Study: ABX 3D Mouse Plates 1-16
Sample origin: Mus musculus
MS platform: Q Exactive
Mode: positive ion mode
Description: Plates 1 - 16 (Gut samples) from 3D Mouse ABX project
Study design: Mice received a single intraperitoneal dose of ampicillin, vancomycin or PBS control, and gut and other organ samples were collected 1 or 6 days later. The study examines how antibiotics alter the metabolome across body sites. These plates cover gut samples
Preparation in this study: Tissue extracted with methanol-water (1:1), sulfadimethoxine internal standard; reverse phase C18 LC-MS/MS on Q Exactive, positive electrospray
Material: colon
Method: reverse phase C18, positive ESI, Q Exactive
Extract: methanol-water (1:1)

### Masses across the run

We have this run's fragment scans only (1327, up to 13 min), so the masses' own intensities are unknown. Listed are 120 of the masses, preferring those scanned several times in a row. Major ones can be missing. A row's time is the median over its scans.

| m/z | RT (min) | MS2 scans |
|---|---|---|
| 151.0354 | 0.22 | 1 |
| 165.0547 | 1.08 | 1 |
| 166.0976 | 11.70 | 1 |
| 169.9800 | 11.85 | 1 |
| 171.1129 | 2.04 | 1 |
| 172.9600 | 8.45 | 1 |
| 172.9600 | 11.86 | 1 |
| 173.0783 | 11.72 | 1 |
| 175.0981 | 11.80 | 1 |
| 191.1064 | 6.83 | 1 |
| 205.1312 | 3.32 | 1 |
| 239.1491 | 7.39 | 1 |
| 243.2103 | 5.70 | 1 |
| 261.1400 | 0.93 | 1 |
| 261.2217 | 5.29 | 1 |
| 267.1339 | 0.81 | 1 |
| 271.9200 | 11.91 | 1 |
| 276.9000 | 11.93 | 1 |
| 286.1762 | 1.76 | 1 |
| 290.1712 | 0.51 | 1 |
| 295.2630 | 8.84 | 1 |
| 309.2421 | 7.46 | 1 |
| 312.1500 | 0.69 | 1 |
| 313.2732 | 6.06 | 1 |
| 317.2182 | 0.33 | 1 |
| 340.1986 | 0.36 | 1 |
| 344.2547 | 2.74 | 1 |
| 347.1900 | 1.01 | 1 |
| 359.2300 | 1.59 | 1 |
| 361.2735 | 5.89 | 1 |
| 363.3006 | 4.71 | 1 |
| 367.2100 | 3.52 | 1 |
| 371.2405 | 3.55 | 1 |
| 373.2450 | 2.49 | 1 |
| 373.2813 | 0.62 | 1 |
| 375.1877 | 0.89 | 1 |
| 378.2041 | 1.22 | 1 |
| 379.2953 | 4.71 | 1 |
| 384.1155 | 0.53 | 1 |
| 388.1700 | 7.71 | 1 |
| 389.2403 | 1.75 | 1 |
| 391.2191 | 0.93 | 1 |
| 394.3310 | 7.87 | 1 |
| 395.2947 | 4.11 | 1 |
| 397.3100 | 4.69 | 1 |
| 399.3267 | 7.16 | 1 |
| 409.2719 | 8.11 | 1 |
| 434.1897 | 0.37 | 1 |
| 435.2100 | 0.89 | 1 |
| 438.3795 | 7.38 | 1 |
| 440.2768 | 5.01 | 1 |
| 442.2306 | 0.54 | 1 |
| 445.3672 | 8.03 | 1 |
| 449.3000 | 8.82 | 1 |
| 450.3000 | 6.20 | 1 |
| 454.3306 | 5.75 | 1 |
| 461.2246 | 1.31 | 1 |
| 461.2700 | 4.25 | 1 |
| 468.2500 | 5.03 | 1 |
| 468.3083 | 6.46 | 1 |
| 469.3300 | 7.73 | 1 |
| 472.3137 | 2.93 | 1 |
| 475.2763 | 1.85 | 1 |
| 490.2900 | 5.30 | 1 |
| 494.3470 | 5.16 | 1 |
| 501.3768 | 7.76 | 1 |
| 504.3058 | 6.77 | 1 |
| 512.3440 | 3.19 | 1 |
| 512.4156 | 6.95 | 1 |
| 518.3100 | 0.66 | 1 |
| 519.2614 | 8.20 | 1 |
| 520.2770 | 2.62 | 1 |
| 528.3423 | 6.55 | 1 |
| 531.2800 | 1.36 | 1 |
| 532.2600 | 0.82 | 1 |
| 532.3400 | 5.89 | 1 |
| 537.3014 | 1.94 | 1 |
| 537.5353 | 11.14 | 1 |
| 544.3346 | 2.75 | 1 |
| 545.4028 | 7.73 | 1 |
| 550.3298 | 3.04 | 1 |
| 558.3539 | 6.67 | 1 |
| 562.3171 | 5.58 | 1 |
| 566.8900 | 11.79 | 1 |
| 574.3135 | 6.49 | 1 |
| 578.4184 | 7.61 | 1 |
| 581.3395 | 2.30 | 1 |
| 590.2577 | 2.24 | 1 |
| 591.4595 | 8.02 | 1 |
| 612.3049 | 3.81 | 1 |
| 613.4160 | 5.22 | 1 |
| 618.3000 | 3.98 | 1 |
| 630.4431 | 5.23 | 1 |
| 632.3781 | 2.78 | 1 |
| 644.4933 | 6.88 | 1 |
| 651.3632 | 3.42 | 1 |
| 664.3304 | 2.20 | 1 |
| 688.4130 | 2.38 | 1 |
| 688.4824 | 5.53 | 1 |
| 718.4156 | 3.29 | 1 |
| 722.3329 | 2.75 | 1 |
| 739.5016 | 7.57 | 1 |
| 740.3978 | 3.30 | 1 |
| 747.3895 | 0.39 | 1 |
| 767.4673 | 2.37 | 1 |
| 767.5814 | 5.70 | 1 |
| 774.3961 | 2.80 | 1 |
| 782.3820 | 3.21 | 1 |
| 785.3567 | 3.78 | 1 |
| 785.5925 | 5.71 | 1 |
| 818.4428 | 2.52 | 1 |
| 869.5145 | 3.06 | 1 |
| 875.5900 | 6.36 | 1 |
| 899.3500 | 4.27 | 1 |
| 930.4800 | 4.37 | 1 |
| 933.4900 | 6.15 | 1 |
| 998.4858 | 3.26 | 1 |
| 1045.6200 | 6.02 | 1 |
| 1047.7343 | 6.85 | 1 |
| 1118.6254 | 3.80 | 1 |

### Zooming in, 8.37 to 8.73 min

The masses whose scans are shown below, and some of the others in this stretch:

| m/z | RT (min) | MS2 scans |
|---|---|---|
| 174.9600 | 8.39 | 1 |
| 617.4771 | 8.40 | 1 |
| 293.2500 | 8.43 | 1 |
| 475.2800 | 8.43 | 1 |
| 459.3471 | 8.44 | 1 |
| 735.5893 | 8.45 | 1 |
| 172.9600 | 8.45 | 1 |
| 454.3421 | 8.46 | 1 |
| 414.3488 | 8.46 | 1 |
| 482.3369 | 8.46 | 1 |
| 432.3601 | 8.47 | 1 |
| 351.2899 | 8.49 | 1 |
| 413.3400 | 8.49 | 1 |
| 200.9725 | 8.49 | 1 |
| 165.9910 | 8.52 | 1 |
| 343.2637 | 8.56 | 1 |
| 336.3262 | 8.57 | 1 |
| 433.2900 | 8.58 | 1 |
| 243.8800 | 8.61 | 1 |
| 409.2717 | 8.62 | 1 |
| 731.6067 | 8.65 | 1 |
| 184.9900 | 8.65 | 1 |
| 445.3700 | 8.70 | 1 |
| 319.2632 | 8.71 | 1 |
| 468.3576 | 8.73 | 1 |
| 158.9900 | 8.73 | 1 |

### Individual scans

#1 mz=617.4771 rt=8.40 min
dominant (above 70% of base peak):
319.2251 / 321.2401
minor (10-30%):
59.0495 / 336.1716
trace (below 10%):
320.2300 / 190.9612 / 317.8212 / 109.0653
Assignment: C36H66NaO6+; most likely C36H66O6 as [M+Na]+. No structure assigned.
Peak assignments:
321.2401 C18H34NaO3+
319.2251 C18H32NaO3+
109.0653 C7H9O+
59.0495 C3H7O+

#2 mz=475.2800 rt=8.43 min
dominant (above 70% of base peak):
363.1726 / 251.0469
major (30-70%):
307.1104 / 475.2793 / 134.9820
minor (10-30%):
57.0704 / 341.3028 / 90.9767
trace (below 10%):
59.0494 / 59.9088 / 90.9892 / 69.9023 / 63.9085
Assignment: Ion formula probably C22H45NaO7P+.

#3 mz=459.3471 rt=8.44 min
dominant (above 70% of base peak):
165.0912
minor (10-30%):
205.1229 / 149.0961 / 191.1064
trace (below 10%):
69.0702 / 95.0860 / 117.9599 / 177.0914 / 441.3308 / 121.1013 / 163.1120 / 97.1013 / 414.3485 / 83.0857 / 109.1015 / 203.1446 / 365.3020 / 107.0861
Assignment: C29H47O4+; most likely C29H46O4 as [M+H]+. No structure assigned.
Possible structures for C29H46O4 [M+H]+ (probability):
CC(=CCCC(C)CCCC(C)CCCC1(C)CCc2c(C)c(O)c(C)c(C)c2O1)C(=O)O (in silico), p=9%
Cc1c(C)c2c(c(C=O)c1O)CCC(C)(C(=O)CCC(C)CCCC(C)CCCC(C)C)O2, p=7%
Cc1c(C)c2c(c(C)c1OCCCCC(=O)O)CCC(C)(C=CCC(C)CCCC(C)C)O2, p=4%
something else, p=80%
Peak assignments:
205.1229 C13H17O2+
191.1064 C12H15O2+
177.0914 C11H13O2+
165.0912 C10H13O2+
149.0961 C10H13O+
121.1013 C9H13+
95.0860 C7H11+
69.0702 C5H9+

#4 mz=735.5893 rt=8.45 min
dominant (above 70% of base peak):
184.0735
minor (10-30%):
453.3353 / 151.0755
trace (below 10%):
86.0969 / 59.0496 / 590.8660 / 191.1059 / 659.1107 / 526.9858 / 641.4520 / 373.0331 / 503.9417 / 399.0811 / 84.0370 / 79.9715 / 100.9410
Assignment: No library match. Formula: undetermined. Fragments with one fitting formula: 86.0969 C5H12N+, 59.0496 C3H7O+.

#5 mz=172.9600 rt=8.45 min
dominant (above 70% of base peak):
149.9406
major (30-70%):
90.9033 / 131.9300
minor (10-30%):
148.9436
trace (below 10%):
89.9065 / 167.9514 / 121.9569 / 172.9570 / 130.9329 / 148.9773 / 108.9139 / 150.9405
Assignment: Reads as inorganic or metal-containing ion.

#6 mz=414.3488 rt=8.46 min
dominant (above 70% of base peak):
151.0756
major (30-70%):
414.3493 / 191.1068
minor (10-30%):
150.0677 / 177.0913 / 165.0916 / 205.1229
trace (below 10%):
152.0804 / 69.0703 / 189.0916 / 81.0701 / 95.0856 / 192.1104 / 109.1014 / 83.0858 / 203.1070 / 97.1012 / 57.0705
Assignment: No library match. Formula: undetermined. Fragments with one fitting formula: 165.0916 C10H13O2+, 95.0856 C7H11+, 81.0701 C6H9+, 69.0703 C5H9+.

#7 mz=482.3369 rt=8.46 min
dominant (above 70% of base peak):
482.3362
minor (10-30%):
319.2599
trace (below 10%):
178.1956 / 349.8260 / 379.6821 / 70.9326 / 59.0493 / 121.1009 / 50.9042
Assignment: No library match. Formula: undetermined. Fragments with one fitting formula: 121.1009 C9H13+, 59.0493 C3H7O+.

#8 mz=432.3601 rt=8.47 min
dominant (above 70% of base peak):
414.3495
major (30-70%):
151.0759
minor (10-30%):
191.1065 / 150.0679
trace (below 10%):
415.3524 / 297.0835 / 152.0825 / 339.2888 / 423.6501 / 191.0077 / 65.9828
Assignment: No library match. Ranked ion formulas (unconfirmed): C26H46N3O2+ 0.52. Top candidate: [M+H]+ of C26H45N3O2. If C26H46N3O2+: peaks explained: 414.3495 C26H44N3O+, 191.1065 C12H15O2+, 152.0825 C7H10N3O+, 151.0759 C9H11O2+. Precursor loses H2O to 414.3495.

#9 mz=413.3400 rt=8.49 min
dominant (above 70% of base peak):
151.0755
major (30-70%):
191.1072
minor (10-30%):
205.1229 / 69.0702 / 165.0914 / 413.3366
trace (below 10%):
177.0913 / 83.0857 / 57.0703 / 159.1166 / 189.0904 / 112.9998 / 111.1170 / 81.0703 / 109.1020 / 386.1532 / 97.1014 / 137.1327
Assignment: [M+H]+ of C28H44O2; a weak lead is CC(C)=CCCC(C)CCCC(C)=CCCC1(C)CCc2cc(O)c(C)c(C)c2O1 or something close to it. Likely class: Prenol lipids.
Possible structures for C28H44O2 [M+H]+ (probability):
CC(C)=CCCC(C)CCCC(C)=CCCC1(C)CCc2cc(O)c(C)c(C)c2O1, p=26%
CC(=CCCC1(C)CCc2c(C)c(O)cc(C)c2O1)CCC=C(C)CCCC(C)C, p=20%
C=CC(C(C)CCC=C(C)CCCC(C)C)C1(C)CCc2c(C)c(O)cc(C)c2O1, p=3%
something else, p=51%
Peak assignments:
205.1229 C13H17O2+
191.1072 C12H15O2+
189.0904 C12H13O2+
177.0913 C11H13O2+
165.0914 C10H13O2+
159.1166 C12H15+
151.0755 C9H11O2+
137.1327 C10H17+
111.1170 C8H15+
109.1020 C8H13+
97.1014 C7H13+
83.0857 C6H11+
81.0703 C6H9+
69.0702 C5H9+
57.0703 C4H9+

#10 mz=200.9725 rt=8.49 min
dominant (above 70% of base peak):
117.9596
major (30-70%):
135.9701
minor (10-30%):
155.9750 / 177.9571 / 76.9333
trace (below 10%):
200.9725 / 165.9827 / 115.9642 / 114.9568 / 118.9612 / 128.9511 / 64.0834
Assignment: Reads as inorganic or metal-containing ion.

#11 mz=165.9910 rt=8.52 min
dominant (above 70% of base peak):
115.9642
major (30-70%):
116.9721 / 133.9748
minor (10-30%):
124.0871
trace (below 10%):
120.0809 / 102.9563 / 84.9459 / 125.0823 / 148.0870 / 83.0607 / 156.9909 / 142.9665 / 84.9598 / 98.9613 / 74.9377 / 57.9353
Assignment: Reads as inorganic or metal-containing ion.

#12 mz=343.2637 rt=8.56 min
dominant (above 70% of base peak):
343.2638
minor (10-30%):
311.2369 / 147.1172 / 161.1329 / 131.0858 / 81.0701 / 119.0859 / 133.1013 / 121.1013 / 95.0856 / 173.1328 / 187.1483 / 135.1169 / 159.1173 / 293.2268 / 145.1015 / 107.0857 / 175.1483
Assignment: Tentatively the lipid FA 22:6 methyl ester (C23H34O2, [M+H]+).
Peak assignments:
343.2638 C23H35O2+ precursor
311.2369 C22H31O+ loss of CH4O
293.2268 C22H29+
187.1483 C14H19+
175.1483 C13H19+
173.1328 C13H17+
161.1329 C12H17+
159.1173 C12H15+
147.1172 C11H15+
145.1015 C11H13+
135.1169 C10H15+
133.1013 C10H13+
131.0858 C10H11+
121.1013 C9H13+
119.0859 C9H11+
107.0857 C8H11+
95.0856 C7H11+
81.0701 C6H9+

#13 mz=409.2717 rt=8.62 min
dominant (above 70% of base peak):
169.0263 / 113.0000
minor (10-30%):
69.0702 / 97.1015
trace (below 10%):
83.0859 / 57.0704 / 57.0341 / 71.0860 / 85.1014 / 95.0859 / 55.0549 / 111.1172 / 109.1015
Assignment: C20H42O6P+; most likely C20H41O6P as [M+H]+. No structure assigned.
Possible structures for C20H41O6P [M+H]+ (probability):
CCCCCCCCCCCCCCCC1OCC(COP(=O)(O)OC)O1 (in silico), p=19%
something else, p=81%
Peak assignments:
169.0263 C4H10O5P+
113.0000 CH6O4P+
97.1015 C7H13+
95.0859 C7H11+
85.1014 C6H13+
83.0859 C6H11+
71.0860 C5H11+
69.0702 C5H9+
57.0704 C4H9+
57.0341 C3H5O+

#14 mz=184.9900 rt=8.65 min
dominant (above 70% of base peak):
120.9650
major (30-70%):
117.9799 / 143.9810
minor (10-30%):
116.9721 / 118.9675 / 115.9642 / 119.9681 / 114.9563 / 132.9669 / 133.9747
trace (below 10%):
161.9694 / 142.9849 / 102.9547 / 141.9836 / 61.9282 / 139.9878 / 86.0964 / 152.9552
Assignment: Reads as inorganic or metal-containing ion.

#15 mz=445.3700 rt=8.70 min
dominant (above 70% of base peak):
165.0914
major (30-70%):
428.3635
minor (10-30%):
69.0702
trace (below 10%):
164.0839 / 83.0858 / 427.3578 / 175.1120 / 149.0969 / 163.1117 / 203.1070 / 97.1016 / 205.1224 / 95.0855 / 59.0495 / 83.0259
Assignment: C29H49O3+; most likely C29H48O3 as [M+H]+. No structure assigned. Likely class: Prenol lipids.
Possible structures for C29H48O3 [M+H]+ (probability):
Cc1c(C)c2c(c(C)c1O)CC(=O)C(C)(CCCC(C)CCCC(C)CCCC(C)C)O2, p=17%
Cc1c(C)c2c(c(C)c1O)CCC(C)(CCCC(C)CCCC(C)CCCC1(C)CO1)O2 (in silico), p=6%
something else, p=77%
Peak assignments:
428.3635 C29H48O2+•
427.3578 C29H47O2+ loss of H2O
205.1224 C13H17O2+
203.1070 C13H15O2+
175.1120 C12H15O+
165.0914 C10H13O2+
163.1117 C11H15O+
149.0969 C10H13O+
97.1016 C7H13+
95.0855 C7H11+
83.0858 C6H11+
69.0702 C5H9+

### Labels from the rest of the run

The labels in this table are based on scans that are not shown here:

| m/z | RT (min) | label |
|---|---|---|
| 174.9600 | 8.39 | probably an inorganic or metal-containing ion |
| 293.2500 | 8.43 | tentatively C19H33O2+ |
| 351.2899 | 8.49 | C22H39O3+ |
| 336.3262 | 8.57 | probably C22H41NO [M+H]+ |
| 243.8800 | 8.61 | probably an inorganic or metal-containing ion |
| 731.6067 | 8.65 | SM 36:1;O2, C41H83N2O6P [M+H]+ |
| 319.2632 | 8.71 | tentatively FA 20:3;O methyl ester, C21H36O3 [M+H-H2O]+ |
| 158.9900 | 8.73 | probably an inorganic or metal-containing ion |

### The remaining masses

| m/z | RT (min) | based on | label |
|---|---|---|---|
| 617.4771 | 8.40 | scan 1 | probably C36H66O6 [M+Na]+ |
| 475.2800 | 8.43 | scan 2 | tentatively C22H45NaO7P+ |
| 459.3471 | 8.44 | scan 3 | probably C29H46O4 [M+H]+ |
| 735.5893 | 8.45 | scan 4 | unknown |
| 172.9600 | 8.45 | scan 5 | probably an inorganic or metal-containing ion |
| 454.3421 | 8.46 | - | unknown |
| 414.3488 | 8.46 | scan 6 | unknown |
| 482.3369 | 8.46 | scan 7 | unknown |
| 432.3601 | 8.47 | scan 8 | unknown |
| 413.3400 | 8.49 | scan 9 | tentatively CC(C)=CCCC(C)CCCC(C)=CCCC1(C)CCc2cc(O)c(C)c(C)c2O1 or an isomer, C28H44O2 [M+H]+ |
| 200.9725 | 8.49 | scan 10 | probably an inorganic or metal-containing ion |
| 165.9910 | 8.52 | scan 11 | probably an inorganic or metal-containing ion |
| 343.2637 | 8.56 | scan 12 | tentatively FA 22:6 methyl ester, C23H34O2 [M+H]+ |
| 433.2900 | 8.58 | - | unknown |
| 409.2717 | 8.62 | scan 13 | probably C20H41O6P [M+H]+ |
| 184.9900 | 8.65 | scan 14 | probably an inorganic or metal-containing ion |
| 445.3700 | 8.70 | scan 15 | probably C29H48O3 [M+H]+ |
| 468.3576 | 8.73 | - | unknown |